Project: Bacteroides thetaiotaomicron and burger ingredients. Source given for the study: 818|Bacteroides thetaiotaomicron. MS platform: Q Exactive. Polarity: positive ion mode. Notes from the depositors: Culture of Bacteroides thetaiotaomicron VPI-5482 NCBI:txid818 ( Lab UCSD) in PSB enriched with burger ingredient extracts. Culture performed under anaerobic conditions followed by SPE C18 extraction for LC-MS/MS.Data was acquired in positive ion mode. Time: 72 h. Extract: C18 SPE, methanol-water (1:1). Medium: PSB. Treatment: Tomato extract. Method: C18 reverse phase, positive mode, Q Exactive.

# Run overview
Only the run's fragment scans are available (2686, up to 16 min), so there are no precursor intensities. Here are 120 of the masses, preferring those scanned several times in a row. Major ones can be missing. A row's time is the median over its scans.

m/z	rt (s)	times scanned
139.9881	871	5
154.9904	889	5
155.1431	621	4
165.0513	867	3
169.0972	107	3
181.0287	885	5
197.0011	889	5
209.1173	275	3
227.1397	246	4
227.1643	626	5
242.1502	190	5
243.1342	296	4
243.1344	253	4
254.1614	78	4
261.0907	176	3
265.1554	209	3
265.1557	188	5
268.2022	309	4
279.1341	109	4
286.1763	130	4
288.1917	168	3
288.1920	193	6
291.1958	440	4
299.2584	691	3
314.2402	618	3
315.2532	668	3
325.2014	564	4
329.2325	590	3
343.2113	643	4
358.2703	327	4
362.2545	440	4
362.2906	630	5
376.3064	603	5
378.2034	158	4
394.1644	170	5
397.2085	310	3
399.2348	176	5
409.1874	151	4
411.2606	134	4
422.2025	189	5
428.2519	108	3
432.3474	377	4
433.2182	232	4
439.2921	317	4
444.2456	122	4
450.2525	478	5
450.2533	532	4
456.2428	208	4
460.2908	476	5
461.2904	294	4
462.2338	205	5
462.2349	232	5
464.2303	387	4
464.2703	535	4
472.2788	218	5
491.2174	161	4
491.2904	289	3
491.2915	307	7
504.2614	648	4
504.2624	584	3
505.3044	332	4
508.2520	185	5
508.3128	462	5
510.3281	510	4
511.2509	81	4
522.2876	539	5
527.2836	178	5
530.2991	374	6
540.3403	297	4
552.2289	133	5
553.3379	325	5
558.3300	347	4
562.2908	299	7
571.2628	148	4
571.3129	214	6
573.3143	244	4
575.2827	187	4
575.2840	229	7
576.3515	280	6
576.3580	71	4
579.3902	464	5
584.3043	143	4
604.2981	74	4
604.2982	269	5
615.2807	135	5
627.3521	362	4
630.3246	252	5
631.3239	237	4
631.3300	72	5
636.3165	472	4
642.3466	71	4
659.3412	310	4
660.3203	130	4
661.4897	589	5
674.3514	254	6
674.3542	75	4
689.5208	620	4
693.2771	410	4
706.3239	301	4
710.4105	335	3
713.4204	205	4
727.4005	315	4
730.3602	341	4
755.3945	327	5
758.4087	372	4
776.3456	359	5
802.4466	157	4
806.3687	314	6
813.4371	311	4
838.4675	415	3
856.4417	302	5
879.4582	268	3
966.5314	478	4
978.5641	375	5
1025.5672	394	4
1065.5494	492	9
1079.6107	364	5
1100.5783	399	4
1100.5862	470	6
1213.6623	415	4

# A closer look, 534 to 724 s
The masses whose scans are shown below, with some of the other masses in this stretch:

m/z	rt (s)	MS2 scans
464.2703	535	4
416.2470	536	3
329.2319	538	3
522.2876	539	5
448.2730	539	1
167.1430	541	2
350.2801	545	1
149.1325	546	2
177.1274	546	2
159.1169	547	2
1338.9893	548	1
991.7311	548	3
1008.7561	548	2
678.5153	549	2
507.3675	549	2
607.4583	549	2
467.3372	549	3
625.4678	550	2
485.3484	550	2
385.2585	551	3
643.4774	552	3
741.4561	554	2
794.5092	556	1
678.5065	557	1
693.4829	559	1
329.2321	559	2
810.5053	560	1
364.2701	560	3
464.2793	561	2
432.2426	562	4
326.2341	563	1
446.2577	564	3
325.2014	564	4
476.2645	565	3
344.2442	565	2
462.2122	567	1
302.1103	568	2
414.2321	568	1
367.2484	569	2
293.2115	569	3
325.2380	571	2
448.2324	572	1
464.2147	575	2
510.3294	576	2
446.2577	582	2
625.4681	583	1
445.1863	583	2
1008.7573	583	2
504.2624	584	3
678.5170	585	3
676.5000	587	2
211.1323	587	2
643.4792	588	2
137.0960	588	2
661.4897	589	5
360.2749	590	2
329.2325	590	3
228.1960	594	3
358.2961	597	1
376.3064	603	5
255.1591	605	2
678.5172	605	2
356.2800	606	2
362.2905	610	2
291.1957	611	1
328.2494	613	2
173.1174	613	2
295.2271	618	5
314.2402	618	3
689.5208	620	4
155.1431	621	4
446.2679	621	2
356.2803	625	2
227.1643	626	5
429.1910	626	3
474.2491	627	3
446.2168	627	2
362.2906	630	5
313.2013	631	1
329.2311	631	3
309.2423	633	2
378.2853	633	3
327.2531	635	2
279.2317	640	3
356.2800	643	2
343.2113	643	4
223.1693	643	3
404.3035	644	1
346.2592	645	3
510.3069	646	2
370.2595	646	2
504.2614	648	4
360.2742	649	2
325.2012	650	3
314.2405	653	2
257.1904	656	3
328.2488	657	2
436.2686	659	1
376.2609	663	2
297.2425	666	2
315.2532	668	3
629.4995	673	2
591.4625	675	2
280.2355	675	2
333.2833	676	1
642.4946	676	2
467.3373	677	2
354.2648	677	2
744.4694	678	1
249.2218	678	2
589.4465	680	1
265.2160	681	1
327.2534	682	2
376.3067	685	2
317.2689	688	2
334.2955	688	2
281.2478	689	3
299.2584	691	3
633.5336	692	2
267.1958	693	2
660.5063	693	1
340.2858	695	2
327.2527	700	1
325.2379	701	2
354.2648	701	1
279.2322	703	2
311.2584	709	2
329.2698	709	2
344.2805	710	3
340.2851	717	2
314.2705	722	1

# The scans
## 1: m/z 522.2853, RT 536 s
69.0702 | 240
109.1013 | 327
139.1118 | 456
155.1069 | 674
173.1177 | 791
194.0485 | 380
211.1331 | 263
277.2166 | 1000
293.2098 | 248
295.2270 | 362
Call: By mass alone: 173.1177 C9H17O3+, 155.1069 C9H15O2+, 139.1118 C9H15O+, 109.1013 C8H13+, 69.0702 C5H9+. Tentative formulas, best first: C26H45NNaO6S+ 0.09.

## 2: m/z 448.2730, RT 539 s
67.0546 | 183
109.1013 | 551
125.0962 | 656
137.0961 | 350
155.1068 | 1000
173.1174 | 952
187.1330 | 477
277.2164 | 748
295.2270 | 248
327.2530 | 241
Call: Tentative composition C22H42NO6S+.
Peaks:
- 327.2530 C19H35O4+ (loss of C3H7NO2S)
- 295.2270 C18H31O3+ (loss of C4H11NO3S)
- 277.2164 C18H29O2+
- 187.1330 C10H19O3+
- 173.1174 C9H17O3+
- 155.1068 C9H15O2+
- 137.0961 C9H13O+
- 125.0962 C8H13O+
- 109.1013 C8H13+
- 67.0546 C5H7+

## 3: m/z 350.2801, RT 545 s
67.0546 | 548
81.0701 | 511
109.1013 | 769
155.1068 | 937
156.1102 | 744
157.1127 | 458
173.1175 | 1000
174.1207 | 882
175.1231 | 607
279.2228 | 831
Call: By mass alone: 155.1068 C9H15O2+, 109.1013 C8H13+, 81.0701 C6H9+, 67.0546 C5H7+.

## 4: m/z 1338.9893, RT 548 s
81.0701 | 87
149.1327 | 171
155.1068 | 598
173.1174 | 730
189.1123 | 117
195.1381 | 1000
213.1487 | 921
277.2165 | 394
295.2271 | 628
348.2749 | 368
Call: By mass alone: 173.1174 C9H17O3+, 155.1068 C9H15O2+, 149.1327 C11H17+, 81.0701 C6H9+.

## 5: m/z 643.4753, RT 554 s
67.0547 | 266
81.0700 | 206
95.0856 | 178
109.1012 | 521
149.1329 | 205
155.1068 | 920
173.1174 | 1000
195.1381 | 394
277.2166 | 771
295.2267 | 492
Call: Tentative composition C36H67O9+. Another ion of the same compound would help confirm this.
Peaks:
- 295.2267 C18H31O3+
- 277.2166 C18H29O2+
- 195.1381 C12H19O2+
- 173.1174 C9H17O3+
- 155.1068 C9H15O2+
- 149.1329 C11H17+
- 109.1012 C8H13+
- 95.0856 C7H11+
- 81.0700 C6H9+
- 67.0547 C5H7+

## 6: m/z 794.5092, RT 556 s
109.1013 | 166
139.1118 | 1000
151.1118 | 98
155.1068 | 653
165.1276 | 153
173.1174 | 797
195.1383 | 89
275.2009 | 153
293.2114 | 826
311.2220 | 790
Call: By mass alone: 173.1174 C9H17O3+, 165.1276 C11H17O+, 155.1068 C9H15O2+, 151.1118 C10H15O+, 139.1118 C9H15O+, 109.1013 C8H13+.

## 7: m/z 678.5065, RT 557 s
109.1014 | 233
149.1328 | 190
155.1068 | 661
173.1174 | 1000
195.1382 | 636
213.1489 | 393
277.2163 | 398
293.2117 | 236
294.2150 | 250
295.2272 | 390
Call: Tentative formulas, best first: C36H73NO8P+ 0.73; C38H68N3O7+ 0.12. If right, neutral C36H72NO8P, [M+H]+. Under C36H73NO8P+: peaks explained: 295.2272 C18H31O3+, 293.2117 C18H29O3+, 277.2163 C18H29O2+, 213.1489 C12H21O3+, 195.1382 C12H19O2+, 173.1174 C9H17O3+, 155.1068 C9H15O2+, 149.1328 C11H17+, 109.1014 C8H13+.

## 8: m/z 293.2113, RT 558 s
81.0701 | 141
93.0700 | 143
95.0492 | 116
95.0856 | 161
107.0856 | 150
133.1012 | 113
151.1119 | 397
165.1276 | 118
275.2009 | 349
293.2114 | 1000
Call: Composition C18H29O3+; not identified further. Likely class: Fatty Acyls. Possibly formed in the source.
Peaks:
- 293.2114 C18H29O3+ (precursor)
- 275.2009 C18H27O2+ (loss of H2O)
- 165.1276 C11H17O+ (loss of C7H12O2)
- 151.1119 C10H15O+ (loss of C8H14O2)
- 133.1012 C10H13+ (loss of C8H16O3)
- 107.0856 C8H11+ (loss of C10H18O3)
- 95.0856 C7H11+ (loss of C11H18O3)
- 95.0492 C6H7O+ (loss of C12H22O2)
- 93.0700 C7H9+
- 81.0701 C6H9+

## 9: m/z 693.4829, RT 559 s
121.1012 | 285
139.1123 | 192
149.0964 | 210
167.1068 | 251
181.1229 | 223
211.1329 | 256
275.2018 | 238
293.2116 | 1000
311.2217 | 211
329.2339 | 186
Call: Tentative composition C36H69O12+.
Peaks:
- 329.2339 C18H33O5+
- 311.2217 C18H31O4+
- 293.2116 C18H29O3+
- 275.2018 C18H27O2+
- 211.1329 C12H19O3+
- 181.1229 C11H17O2+
- 167.1068 C10H15O2+
- 149.0964 C10H13O+
- 139.1123 C9H15O+
- 121.1012 C9H13+
Structure candidates for C18H34O6 [2M+H]+, most likely first:
- CCCCCC(O)C(O)C1OC1C(O)CCCCCCCC(=O)O 0.14
- other 0.86

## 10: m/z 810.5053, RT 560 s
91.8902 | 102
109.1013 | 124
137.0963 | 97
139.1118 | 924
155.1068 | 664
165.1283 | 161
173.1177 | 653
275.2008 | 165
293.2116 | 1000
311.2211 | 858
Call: By mass alone: 173.1177 C9H17O3+, 155.1068 C9H15O2+, 139.1118 C9H15O+, 137.0963 C9H13O+, 109.1013 C8H13+.

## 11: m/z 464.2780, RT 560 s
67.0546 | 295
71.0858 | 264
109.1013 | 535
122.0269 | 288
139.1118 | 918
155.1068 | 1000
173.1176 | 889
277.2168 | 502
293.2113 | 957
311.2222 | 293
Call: Tentative formulas, best first: C22H43NO7P+ 0.60; C29H38NO4+ 0.15. If right, neutral C22H42NO7P, [M+H]+. Under C22H43NO7P+: peaks explained: 311.2222 C18H31O4+, 293.2113 C18H29O3+, 277.2168 C18H29O2+, 173.1176 C9H17O3+, 155.1068 C9H15O2+, 139.1118 C9H15O+, 109.1013 C8H13+, 71.0858 C5H11+, 67.0546 C5H7+.

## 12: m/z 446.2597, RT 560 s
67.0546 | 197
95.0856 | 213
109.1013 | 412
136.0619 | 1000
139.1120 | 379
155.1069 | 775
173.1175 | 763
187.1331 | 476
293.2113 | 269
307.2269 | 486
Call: By mass alone: 173.1175 C9H17O3+, 155.1069 C9H15O2+, 139.1120 C9H15O+, 136.0619 C5H6N5+, 109.1013 C8H13+, 95.0856 C7H11+, 67.0546 C5H7+. Commonly read as 136.0619 (protonated adenine), though other structures fit.

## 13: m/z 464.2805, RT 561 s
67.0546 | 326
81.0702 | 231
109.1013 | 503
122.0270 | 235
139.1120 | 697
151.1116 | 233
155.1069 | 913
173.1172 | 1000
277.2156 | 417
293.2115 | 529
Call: Tentative formulas, best first: C29H38NO4+ 0.82. If right, neutral C29H37NO4, [M+H]+. Under C29H38NO4+: peaks explained: 293.2115 C18H29O3+, 277.2156 C18H29O2+, 173.1172 C9H17O3+, 155.1069 C9H15O2+, 151.1116 C10H15O+, 139.1120 C9H15O+, 109.1013 C8H13+, 81.0702 C6H9+, 67.0546 C5H7+.

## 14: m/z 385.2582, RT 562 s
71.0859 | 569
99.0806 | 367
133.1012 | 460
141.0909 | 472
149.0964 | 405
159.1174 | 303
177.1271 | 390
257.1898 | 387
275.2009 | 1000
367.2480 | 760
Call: Formula C21H36O6 ([M+H]+), rings plus double bonds: 4. No structure assigned.
Peaks:
- 367.2480 C21H35O5+ (loss of H2O)
- 275.2009 C18H27O2+
- 257.1898 C18H25O+
- 177.1271 C12H17O+
- 159.1174 C12H15+
- 149.0964 C10H13O+
- 141.0909 C8H13O2+
- 133.1012 C10H13+
- 99.0806 C6H11O+
- 71.0859 C5H11+

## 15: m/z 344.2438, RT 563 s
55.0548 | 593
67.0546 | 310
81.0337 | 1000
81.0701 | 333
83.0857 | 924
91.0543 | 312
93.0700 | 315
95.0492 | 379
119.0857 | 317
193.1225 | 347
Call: Tentative composition C18H34NO5+. Another ion of the same compound would help confirm this.
Peaks:
- 119.0857 C9H11+
- 95.0492 C6H7O+
- 93.0700 C7H9+
- 91.0543 C7H7+
- 83.0857 C6H11+
- 81.0701 C6H9+
- 81.0337 C5H5O+
- 67.0546 C5H7+
- 55.0548 C4H7+

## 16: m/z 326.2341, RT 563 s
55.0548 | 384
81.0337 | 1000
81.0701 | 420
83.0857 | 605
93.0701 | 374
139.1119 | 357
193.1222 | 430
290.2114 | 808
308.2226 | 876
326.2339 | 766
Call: Tentative composition C18H32NO4+.
Peaks:
- 326.2339 C18H32NO4+ (precursor)
- 308.2226 C18H30NO3+ (loss of H2O)
- 290.2114 C18H28NO2+ (loss of 2 H2O)
- 193.1222 C12H17O2+ (loss of C6H15NO2)
- 139.1119 C9H15O+ (loss of C9H17NO3)
- 93.0701 C7H9+
- 83.0857 C6H11+
- 81.0701 C6H9+
- 81.0337 C5H5O+
- 55.0548 C4H7+

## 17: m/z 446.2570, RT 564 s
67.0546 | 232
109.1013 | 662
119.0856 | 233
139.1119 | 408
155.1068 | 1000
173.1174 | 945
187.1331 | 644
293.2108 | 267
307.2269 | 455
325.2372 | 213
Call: Tentative composition C22H40NO6S+.
Peaks:
- 325.2372 C19H33O4+ (loss of C3H7NO2S)
- 307.2269 C19H31O3+ (loss of C3H9NO3S)
- 293.2108 C18H29O3+ (loss of C4H11NO3S)
- 187.1331 C10H19O3+
- 173.1174 C9H17O3+
- 155.1068 C9H15O2+
- 139.1119 C9H15O+
- 119.0856 C9H11+
- 109.1013 C8H13+
- 67.0546 C5H7+

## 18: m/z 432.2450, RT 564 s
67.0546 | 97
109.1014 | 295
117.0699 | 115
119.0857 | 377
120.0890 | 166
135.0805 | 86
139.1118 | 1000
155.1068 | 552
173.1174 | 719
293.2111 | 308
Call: By mass alone: 173.1174 C9H17O3+, 155.1068 C9H15O2+, 139.1118 C9H15O+, 135.0805 C9H11O+, 119.0857 C9H11+, 117.0699 C9H9+, 109.1014 C8H13+, 67.0546 C5H7+.

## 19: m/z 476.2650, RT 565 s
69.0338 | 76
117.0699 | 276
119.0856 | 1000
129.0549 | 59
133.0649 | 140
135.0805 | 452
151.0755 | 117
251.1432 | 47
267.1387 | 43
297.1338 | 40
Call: Tentative composition C26H38NO7+.
Peaks:
- 267.1387 C18H19O2+
- 251.1432 C18H19O+
- 151.0755 C9H11O2+
- 135.0805 C9H11O+
- 133.0649 C9H9O+
- 129.0549 C6H9O3+
- 119.0856 C9H11+
- 117.0699 C9H9+
- 69.0338 C4H5O+

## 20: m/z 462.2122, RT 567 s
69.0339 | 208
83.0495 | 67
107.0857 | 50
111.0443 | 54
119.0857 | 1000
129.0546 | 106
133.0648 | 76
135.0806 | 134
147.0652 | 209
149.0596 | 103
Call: C24H32NO8+; most likely C24H28O8 as [M+NH4]+. No structure assigned.
Peaks:
- 149.0596 C9H9O2+
- 147.0652 C6H11O4+
- 135.0806 C9H11O+
- 133.0648 C9H9O+
- 129.0546 C6H9O3+
- 119.0857 C9H11+
- 111.0443 C6H7O2+
- 107.0857 C8H11+
- 83.0495 C5H7O+
- 69.0339 C4H5O+

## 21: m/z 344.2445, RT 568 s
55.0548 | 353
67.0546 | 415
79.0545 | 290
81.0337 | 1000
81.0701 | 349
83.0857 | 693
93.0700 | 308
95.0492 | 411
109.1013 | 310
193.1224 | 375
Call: Tentative formulas, best first: C18H34NO5+ 0.79. If right, neutral C18H33NO5, [M+H]+. Under C18H34NO5+: fragments: 109.1013 C8H13+, 95.0492 C6H7O+, 93.0700 C7H9+, 83.0857 C6H11+, 81.0701 C6H9+, 81.0337 C5H5O+, 79.0545 C6H7+, 67.0546 C5H7+, 55.0548 C4H7+.

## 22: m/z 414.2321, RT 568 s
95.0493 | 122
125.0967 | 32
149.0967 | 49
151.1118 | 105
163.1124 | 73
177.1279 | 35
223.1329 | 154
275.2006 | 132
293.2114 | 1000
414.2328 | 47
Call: Tentative composition C21H36NO5S+. A better scan would help confirm this.
Peaks:
- 414.2328 C21H36NO5S+ (precursor)
- 293.2114 C18H29O3+ (loss of C3H7NO2S)
- 275.2006 C18H27O2+ (loss of C3H9NO3S)
- 223.1329 C13H19O3+ (loss of C8H17NO2S)
- 163.1124 C11H15O+
- 151.1118 C10H15O+
- 149.0967 C10H13O+
- 95.0493 C6H7O+

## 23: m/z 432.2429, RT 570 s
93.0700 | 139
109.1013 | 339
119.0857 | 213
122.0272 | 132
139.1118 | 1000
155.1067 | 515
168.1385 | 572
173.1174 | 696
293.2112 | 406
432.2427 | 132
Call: By mass alone: 173.1174 C9H17O3+, 168.1385 C10H18NO+, 155.1067 C9H15O2+, 139.1118 C9H15O+, 119.0857 C9H11+, 109.1013 C8H13+, 93.0700 C7H9+. Tentative formulas, best first: C21H38NO6S+ 0.30.

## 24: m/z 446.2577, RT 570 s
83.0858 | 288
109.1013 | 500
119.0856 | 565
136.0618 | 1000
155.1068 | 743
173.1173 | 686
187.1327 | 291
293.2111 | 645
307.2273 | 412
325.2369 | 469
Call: Tentative composition C22H40NO6S+. A better scan would help confirm this.
Peaks:
- 325.2369 C19H33O4+ (loss of C3H7NO2S)
- 307.2273 C19H31O3+ (loss of C3H9NO3S)
- 293.2111 C18H29O3+ (loss of C4H11NO3S)
- 187.1327 C10H19O3+
- 173.1173 C9H17O3+
- 155.1068 C9H15O2+
- 119.0856 C9H11+
- 109.1013 C8H13+
- 83.0858 C6H11+

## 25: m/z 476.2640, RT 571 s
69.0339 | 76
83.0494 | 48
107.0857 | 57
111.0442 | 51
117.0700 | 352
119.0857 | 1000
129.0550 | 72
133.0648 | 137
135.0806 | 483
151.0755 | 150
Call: Tentative composition C26H38NO7+.
Peaks:
- 151.0755 C9H11O2+
- 135.0806 C9H11O+
- 133.0648 C9H9O+
- 129.0550 C6H9O3+
- 119.0857 C9H11+
- 117.0700 C9H9+
- 111.0442 C6H7O2+
- 107.0857 C8H11+
- 83.0494 C5H7O+
- 69.0339 C4H5O+

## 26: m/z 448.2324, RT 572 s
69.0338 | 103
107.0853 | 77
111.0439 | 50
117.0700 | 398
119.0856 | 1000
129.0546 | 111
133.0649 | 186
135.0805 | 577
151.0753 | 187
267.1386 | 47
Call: C24H34NO7+; most likely C24H30O7 as [M+NH4]+. No structure assigned.
Peaks:
- 267.1386 C18H19O2+ (loss of C6H15NO5)
- 151.0753 C9H11O2+
- 135.0805 C9H11O+
- 133.0649 C9H9O+
- 129.0546 C6H9O3+
- 119.0856 C9H11+
- 117.0700 C9H9+
- 111.0439 C6H7O2+
- 107.0853 C8H11+
- 69.0338 C4H5O+

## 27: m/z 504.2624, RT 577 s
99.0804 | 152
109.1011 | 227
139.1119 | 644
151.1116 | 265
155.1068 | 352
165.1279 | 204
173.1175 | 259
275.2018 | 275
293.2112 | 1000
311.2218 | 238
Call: By mass alone: 173.1175 C9H17O3+, 165.1279 C11H17O+, 155.1068 C9H15O2+, 151.1116 C10H15O+, 139.1119 C9H15O+, 109.1011 C8H13+, 99.0804 C6H11O+. Tentative formulas, best first: C24H42NO8S+ 0.49.

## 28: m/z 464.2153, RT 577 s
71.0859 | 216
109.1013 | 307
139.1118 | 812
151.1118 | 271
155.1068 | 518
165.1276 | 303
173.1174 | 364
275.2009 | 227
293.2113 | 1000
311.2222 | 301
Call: By mass alone: 173.1174 C9H17O3+, 165.1276 C11H17O+, 155.1068 C9H15O2+, 151.1118 C10H15O+, 139.1118 C9H15O+, 109.1013 C8H13+, 71.0859 C5H11+.

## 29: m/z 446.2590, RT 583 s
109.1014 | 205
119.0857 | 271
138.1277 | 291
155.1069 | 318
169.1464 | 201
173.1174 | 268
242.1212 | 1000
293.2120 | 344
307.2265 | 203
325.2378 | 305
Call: By mass alone: 173.1174 C9H17O3+, 155.1069 C9H15O2+, 138.1277 C9H16N+, 119.0857 C9H11+, 109.1014 C8H13+. Tentative formulas, best first: C22H40NO6S+ 0.12.

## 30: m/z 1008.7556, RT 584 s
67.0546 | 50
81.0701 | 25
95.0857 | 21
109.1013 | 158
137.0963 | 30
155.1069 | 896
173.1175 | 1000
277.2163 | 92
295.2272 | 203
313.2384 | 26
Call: By mass alone: 173.1175 C9H17O3+, 155.1069 C9H15O2+, 109.1013 C8H13+.

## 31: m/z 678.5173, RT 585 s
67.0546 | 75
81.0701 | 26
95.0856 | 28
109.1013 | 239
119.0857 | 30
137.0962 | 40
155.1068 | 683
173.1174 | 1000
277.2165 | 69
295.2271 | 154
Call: Tentative composition C36H72NO10+.
Peaks:
- 295.2271 C18H31O3+
- 277.2165 C18H29O2+
- 173.1174 C9H17O3+
- 155.1068 C9H15O2+
- 137.0962 C9H13O+
- 109.1013 C8H13+
- 67.0546 C5H7+

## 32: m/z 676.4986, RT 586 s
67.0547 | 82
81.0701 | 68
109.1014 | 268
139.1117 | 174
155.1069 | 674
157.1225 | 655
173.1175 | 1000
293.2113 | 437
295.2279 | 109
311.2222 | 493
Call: Tentative composition C36H70NO10+.
Peaks:
- 311.2222 C18H31O4+
- 295.2279 C18H31O3+
- 293.2113 C18H29O3+
- 173.1175 C9H17O3+
- 157.1225 C9H17O2+
- 155.1069 C9H15O2+
- 139.1117 C9H15O+
- 109.1014 C8H13+
- 81.0701 C6H9+
- 67.0547 C5H7+

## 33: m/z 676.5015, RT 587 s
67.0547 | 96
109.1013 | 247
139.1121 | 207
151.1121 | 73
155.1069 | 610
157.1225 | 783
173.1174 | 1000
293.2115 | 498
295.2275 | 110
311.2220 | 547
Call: Tentative composition C36H70NO10+.
Peaks:
- 311.2220 C18H31O4+
- 295.2275 C18H31O3+
- 293.2115 C18H29O3+
- 173.1174 C9H17O3+
- 157.1225 C9H17O2+
- 155.1069 C9H15O2+
- 151.1121 C10H15O+
- 139.1121 C9H15O+
- 109.1013 C8H13+
- 67.0547 C5H7+

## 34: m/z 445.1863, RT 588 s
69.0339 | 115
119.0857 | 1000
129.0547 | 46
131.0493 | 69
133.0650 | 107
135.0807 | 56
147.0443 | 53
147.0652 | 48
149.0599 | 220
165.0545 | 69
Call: C24H29O8+; most likely C24H28O8 as [M+H]+. No structure assigned.
Peaks:
- 165.0545 C9H9O3+
- 149.0599 C9H9O2+
- 147.0652 C6H11O4+
- 147.0443 C9H7O2+
- 135.0807 C9H11O+
- 133.0650 C9H9O+
- 131.0493 C9H7O+
- 129.0547 C6H9O3+
- 119.0857 C9H11+
- 69.0339 C4H5O+

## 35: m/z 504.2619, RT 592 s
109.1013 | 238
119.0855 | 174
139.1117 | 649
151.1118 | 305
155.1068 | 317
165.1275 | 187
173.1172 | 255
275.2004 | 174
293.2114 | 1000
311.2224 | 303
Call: By mass alone: 173.1172 C9H17O3+, 165.1275 C11H17O+, 155.1068 C9H15O2+, 151.1118 C10H15O+, 139.1117 C9H15O+, 119.0855 C9H11+, 109.1013 C8H13+. Tentative formulas, best first: C24H42NO8S+ 0.19.

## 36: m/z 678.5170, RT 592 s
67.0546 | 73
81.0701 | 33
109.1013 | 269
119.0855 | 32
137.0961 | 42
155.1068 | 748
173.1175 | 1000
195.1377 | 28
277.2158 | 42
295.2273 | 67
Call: Tentative composition C36H72NO10+.
Peaks:
- 295.2273 C18H31O3+
- 277.2158 C18H29O2+
- 173.1175 C9H17O3+
- 155.1068 C9H15O2+
- 137.0961 C9H13O+
- 109.1013 C8H13+
- 67.0546 C5H7+

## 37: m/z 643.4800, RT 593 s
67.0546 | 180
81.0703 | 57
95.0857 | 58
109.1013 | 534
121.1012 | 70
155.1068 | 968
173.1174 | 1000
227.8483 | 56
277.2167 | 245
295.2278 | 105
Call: By mass alone: 173.1174 C9H17O3+, 155.1068 C9H15O2+, 121.1012 C9H13+, 109.1013 C8H13+, 95.0857 C7H11+, 81.0703 C6H9+, 67.0546 C5H7+. Tentative formulas, best first: C36H67O9+ 0.28; C37H63N4O5+ 0.20.

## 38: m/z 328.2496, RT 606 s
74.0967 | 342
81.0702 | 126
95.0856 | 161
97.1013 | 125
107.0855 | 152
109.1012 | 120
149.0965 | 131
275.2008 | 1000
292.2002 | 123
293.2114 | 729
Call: Losses from the precursor: H2O + NH3 to 293.2114. By mass alone: 109.1012 C8H13+, 107.0855 C8H11+, 97.1013 C7H13+, 95.0856 C7H11+, 81.0702 C6H9+, 74.0967 C4H12N+. Tentative formulas, best first: C18H34NO4+ 0.48.

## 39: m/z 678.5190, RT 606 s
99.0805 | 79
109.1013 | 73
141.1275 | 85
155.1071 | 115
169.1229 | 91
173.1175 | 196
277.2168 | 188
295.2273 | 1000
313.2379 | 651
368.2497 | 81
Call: By mass alone: 173.1175 C9H17O3+, 169.1229 C10H17O2+, 155.1071 C9H15O2+, 141.1275 C9H17O+, 109.1013 C8H13+, 99.0805 C6H11O+.

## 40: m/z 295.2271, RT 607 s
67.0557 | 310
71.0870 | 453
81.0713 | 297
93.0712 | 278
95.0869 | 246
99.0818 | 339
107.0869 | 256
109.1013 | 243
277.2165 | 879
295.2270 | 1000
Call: Composition C18H31O3+; not identified further. A better scan would help confirm this.
Peaks:
- 295.2270 C18H31O3+ (precursor)
- 277.2165 C18H29O2+ (loss of H2O)
- 109.1013 C8H13+ (loss of C10H18O3)

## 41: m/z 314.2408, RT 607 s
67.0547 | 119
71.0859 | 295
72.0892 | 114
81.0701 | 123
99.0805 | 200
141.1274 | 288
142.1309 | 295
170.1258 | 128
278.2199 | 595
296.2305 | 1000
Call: Composition C18H33O4+; not identified further. What was isolated is the M+1 isotope of that ion.

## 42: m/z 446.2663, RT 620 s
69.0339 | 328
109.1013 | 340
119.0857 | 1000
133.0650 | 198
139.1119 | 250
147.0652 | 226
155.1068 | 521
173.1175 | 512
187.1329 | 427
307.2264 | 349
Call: By mass alone: 173.1175 C9H17O3+, 155.1068 C9H15O2+, 139.1119 C9H15O+, 119.0857 C9H11+, 109.1013 C8H13+, 69.0339 C4H5O+. Tentative formulas, best first: C22H41NO6P+ 0.34.

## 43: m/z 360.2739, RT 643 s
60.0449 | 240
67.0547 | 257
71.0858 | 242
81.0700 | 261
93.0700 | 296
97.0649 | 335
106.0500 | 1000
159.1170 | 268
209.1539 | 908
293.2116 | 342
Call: C19H38NO5+; most likely C19H37NO5 as [M+H]+. No structure assigned.
Peaks:
- 293.2116 C18H29O3+
- 159.1170 C12H15+
- 106.0500 C3H8NO3+
- 97.0649 C6H9O+
- 93.0700 C7H9+
- 81.0700 C6H9+
- 71.0858 C5H11+
- 67.0547 C5H7+
- 60.0449 C2H6NO+

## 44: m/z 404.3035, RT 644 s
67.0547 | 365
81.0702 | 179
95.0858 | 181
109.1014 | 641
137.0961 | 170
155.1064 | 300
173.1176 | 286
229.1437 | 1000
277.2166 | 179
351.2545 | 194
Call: By mass alone: 173.1176 C9H17O3+, 137.0961 C9H13O+, 109.1014 C8H13+, 95.0858 C7H11+, 81.0702 C6H9+, 67.0547 C5H7+.

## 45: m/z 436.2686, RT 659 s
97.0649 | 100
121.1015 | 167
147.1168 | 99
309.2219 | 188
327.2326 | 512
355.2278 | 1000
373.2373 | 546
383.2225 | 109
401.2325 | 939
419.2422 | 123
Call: Tentatively CC(C)C1=CC23CCC4C(C)(C(=O)O)CCCC4(C)C2CC1C(C(=O)O)C3C(=O)O or a related isomer (C24H34O6, [M+NH4]+).
Peaks:
- 419.2422 C24H35O6+ (loss of NH3)
- 401.2325 C24H33O5+ (loss of H2O + NH3)
- 383.2225 C24H31O4+ (loss of 2 H2O + NH3)
- 373.2373 C23H33O4+ (loss of CH5NO2)
- 355.2278 C23H31O3+
- 327.2326 C22H31O2+ (loss of C2H7NO4)
- 309.2219 C22H29O+
- 147.1168 C11H15+
- 121.1015 C9H13+
- 97.0649 C6H9O+
Structure candidates for C24H34O6 [M+NH4]+, most likely first:
- CC(C)C1=CC23CCC4C(C)(C(=O)O)CCCC4(C)C2CC1C(C(=O)O)C3C(=O)O 0.36
- CC(C)C1=CC23CCC4C(C)(C(=O)O)CCCC4(C)C2CC1C(OC=O)C3C(=O)O 0.06
- CC(C)C12C=C3C(CC4C(C)(C(=O)O)CCCC4(C)C3CC1)C(C(=O)O)C2C(=O)O 0.04
- other 0.54

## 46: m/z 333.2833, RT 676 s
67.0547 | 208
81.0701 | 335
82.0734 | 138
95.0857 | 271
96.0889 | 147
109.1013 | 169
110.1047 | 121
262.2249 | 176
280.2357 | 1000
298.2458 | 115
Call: Composition C18H38NO4+; not identified further. What was isolated is the M+1 isotope of that ion.

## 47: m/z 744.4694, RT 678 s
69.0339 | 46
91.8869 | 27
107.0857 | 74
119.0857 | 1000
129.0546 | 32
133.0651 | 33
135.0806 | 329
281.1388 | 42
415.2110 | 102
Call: Tentative formulas, best first: C42H66NO10+ 0.56. If right, neutral C42H65NO10, [M+H]+. Under C42H66NO10+: assigned ions: 415.2110 C24H31O6+, 281.1388 C15H21O5+, 135.0806 C9H11O+, 119.0857 C9H11+, 107.0857 C8H11+, 69.0339 C4H5O+.

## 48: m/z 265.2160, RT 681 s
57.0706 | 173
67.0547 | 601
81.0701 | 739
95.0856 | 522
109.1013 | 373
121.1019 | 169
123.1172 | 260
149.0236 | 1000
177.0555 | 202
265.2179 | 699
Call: Composition C17H29O2+; not identified further. Likely class: Fatty Acyls.
Peaks:
- 265.2179 C17H29O2+ (precursor)
- 123.1172 C9H15+ (loss of C8H14O2)
- 121.1019 C9H13+ (loss of C8H16O2)
- 109.1013 C8H13+ (loss of C9H16O2)
- 95.0856 C7H11+ (loss of C10H18O2)
- 81.0701 C6H9+ (loss of C11H20O2)
- 67.0547 C5H7+ (loss of C12H22O2)
- 57.0706 C4H9+

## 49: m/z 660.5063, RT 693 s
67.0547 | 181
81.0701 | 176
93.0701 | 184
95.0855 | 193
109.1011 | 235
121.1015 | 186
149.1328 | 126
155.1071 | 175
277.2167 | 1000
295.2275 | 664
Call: By mass alone: 155.1071 C9H15O2+, 149.1328 C11H17+, 121.1015 C9H13+, 109.1011 C8H13+, 95.0855 C7H11+, 93.0701 C7H9+, 81.0701 C6H9+, 67.0547 C5H7+. Tentative formulas, best first: C36H70NO9+ 0.46.

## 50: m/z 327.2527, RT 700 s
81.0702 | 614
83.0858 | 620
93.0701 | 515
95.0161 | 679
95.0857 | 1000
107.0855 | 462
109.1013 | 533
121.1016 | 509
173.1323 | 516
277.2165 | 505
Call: C19H35O4+; most likely C19H34O4 as [M+H]+. No structure assigned.
Peaks:
- 277.2165 C18H29O2+
- 173.1323 C13H17+
- 121.1016 C9H13+
- 109.1013 C8H13+
- 107.0855 C8H11+
- 95.0857 C7H11+
- 93.0701 C7H9+
- 83.0858 C6H11+
- 81.0702 C6H9+

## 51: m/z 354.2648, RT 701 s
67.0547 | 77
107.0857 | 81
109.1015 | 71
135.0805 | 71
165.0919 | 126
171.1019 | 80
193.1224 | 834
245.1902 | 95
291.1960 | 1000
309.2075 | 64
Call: C20H36NO4+; most likely C20H32O4 as [M+NH4]+. No structure assigned.
Peaks:
- 309.2075 C18H29O4+ (loss of C2H7N)
- 291.1960 C18H27O3+
- 245.1902 C17H25O+
- 193.1224 C12H17O2+ (loss of C8H19NO2)
- 171.1019 C9H15O3+ (loss of C11H21NO)
- 165.0919 C10H13O2+ (loss of C10H23NO2)
- 135.0805 C9H11O+
- 109.1015 C8H13+
- 107.0857 C8H11+
- 67.0547 C5H7+

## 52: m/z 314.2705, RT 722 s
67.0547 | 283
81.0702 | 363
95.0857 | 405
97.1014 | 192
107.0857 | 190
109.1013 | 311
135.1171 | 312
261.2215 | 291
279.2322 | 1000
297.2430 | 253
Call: A weak lead: FA 18:2;O, C18H32O3, [M+NH4]+.
Peaks:
- 297.2430 C18H33O3+ (loss of NH3)
- 279.2322 C18H31O2+ (loss of H2O + NH3)
- 261.2215 C18H29O+ (loss of 2 H2O + NH3)
- 135.1171 C10H15+
- 109.1013 C8H13+
- 107.0857 C8H11+
- 97.1014 C7H13+
- 95.0857 C7H11+
- 81.0702 C6H9+
- 67.0547 C5H7+

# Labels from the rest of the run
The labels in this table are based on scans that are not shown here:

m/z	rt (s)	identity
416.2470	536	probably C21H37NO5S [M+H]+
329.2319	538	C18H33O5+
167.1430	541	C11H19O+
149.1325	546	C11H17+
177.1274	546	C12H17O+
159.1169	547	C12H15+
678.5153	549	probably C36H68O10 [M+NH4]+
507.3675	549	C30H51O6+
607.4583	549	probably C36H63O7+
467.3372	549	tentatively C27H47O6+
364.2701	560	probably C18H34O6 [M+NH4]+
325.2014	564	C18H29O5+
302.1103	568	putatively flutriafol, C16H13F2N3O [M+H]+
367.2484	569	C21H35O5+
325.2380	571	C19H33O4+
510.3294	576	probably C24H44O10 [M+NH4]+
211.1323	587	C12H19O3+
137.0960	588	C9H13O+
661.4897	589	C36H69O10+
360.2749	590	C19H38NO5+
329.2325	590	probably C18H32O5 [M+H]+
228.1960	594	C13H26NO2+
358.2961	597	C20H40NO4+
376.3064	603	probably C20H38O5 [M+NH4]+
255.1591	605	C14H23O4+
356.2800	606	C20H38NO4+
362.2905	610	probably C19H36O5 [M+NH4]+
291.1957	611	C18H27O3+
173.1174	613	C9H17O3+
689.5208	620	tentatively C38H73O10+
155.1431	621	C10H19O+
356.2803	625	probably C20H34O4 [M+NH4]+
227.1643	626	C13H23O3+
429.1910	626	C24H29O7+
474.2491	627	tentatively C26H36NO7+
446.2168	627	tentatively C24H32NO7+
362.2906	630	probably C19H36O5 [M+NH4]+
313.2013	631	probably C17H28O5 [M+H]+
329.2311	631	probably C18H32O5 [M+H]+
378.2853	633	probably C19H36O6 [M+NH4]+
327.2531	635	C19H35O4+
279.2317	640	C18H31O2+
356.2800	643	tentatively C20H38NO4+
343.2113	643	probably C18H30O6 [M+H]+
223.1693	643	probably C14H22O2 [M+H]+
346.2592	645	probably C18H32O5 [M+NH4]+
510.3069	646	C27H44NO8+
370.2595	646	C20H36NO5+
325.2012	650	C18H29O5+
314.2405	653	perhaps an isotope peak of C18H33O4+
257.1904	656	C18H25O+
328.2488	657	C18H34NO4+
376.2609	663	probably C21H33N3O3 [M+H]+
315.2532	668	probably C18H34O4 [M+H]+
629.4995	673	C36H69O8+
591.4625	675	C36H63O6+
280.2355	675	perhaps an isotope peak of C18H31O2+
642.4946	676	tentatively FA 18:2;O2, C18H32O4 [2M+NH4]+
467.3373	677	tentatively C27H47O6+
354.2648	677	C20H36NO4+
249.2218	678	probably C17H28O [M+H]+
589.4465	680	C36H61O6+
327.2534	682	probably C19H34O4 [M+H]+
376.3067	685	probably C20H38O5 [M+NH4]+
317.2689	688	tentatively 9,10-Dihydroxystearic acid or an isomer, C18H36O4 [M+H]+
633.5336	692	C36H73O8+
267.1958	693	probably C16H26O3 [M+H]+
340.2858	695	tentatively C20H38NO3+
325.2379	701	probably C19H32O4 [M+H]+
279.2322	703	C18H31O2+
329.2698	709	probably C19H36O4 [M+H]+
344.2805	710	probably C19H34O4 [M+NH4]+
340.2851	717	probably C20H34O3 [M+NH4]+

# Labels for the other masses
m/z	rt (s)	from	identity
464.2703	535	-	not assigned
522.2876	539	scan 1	not assigned
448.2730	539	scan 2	tentatively C22H42NO6S+
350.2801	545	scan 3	not assigned
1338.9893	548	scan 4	not assigned
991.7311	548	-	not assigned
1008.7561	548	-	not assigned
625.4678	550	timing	probably [M+H-2H2O]+ of the molecule that gives 678.5153 (C36H68O10)
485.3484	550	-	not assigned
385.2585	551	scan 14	probably C21H36O6 [M+H]+
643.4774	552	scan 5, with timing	probably [M+H-H2O]+ of the molecule that gives 678.5153 (C36H68O10)
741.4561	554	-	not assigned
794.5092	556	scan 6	not assigned
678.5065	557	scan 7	not assigned
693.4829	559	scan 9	tentatively C36H69O12+
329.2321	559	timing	probably [M+H-H2O]+ of the molecule that gives 364.2701 (C18H34O6)
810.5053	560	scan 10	not assigned
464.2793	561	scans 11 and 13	not assigned
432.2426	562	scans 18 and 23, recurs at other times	not assigned (perhaps background, or a peak's tail)
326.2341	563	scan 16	tentatively C18H32NO4+
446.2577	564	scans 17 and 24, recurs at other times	tentatively C22H40NO6S+ (perhaps background, or a peak's tail)
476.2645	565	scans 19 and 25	tentatively C26H38NO7+
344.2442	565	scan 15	tentatively C18H34NO5+
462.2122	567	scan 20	probably C24H28O8 [M+NH4]+
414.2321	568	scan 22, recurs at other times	tentatively C21H36NO5S+ (perhaps background, or a peak's tail)
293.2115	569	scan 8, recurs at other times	C18H29O3+ (perhaps background, or a peak's tail)
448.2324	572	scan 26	probably C24H30O7 [M+NH4]+
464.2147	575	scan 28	not assigned
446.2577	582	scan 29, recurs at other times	not assigned (perhaps background, or a peak's tail)
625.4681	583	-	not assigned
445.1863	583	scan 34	probably C24H28O8 [M+H]+
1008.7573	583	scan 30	not assigned
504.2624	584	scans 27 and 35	not assigned
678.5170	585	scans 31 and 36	tentatively C36H72NO10+
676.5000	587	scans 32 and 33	tentatively C36H70NO10+
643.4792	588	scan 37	not assigned
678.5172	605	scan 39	not assigned
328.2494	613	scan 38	not assigned
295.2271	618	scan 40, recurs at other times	probably C18H31O3+ (perhaps background, or a peak's tail)
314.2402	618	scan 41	perhaps an isotope peak of C18H33O4+
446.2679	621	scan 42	not assigned
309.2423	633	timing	probably [M+H-2H2O]+ of the molecule that gives 362.2906 (C19H36O5)
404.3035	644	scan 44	not assigned
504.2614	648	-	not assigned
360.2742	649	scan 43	probably C19H37NO5 [M+H]+
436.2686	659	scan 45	tentatively CC(C)C1=CC23CCC4C(C)(C(=O)O)CCCC4(C)C2CC1C(C(=O)O)C3C(=O)O or an isomer, C24H34O6 [M+NH4]+
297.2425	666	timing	probably [M+H-H2O]+ of the molecule that gives 315.2532 (C18H34O4)
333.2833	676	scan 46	perhaps an isotope peak of C18H38NO4+
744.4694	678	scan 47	not assigned
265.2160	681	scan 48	C17H29O2+
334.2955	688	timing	probably [M+NH4]+ of the molecule that gives 317.2689 (tentatively 9,10-Dihydroxystearic acid or an isomer)
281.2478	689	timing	probably [M+H-2H2O]+ of the molecule that gives 317.2689 (tentatively 9,10-Dihydroxystearic acid or an isomer)
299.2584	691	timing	probably [M+H-H2O]+ of the molecule that gives 317.2689 (tentatively 9,10-Dihydroxystearic acid or an isomer)
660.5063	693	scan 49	not assigned
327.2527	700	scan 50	probably C19H34O4 [M+H]+
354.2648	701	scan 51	probably C20H32O4 [M+NH4]+
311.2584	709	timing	probably [M+H-H2O]+ of the molecule that gives 329.2698 (C19H36O4)
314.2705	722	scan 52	tentatively FA 18:2;O, C18H32O3 [M+NH4]+

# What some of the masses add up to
- At 549 s, 3 masses probably come from one molecule, C36H68O10: 678.5153 [M+NH4]+, 643.4774 [M+H-H2O]+ and 625.4678 [M+H-2H2O]+.
- At 560 s, 2 masses probably come from one molecule, C18H34O6: 364.2701 [M+NH4]+ and 329.2321 [M+H-H2O]+.
- At 630 s, 2 masses probably come from one molecule, C19H36O5: 362.2906 [M+NH4]+ and 309.2423 [M+H-2H2O]+.
- At 668 s, 2 masses probably come from one molecule, C18H34O4: 315.2532 [M+H]+ and 297.2425 [M+H-H2O]+.
- At 688 s, 4 masses probably come from one molecule, tentatively 9,10-Dihydroxystearic acid or an isomer (C18H36O4): 317.2689 [M+H]+, 334.2955 [M+NH4]+, 299.2584 [M+H-H2O]+ and 281.2478 [M+H-2H2O]+.
- At 709 s, 2 masses probably come from one molecule, C19H36O4: 329.2698 [M+H]+ and 311.2584 [M+H-H2O]+.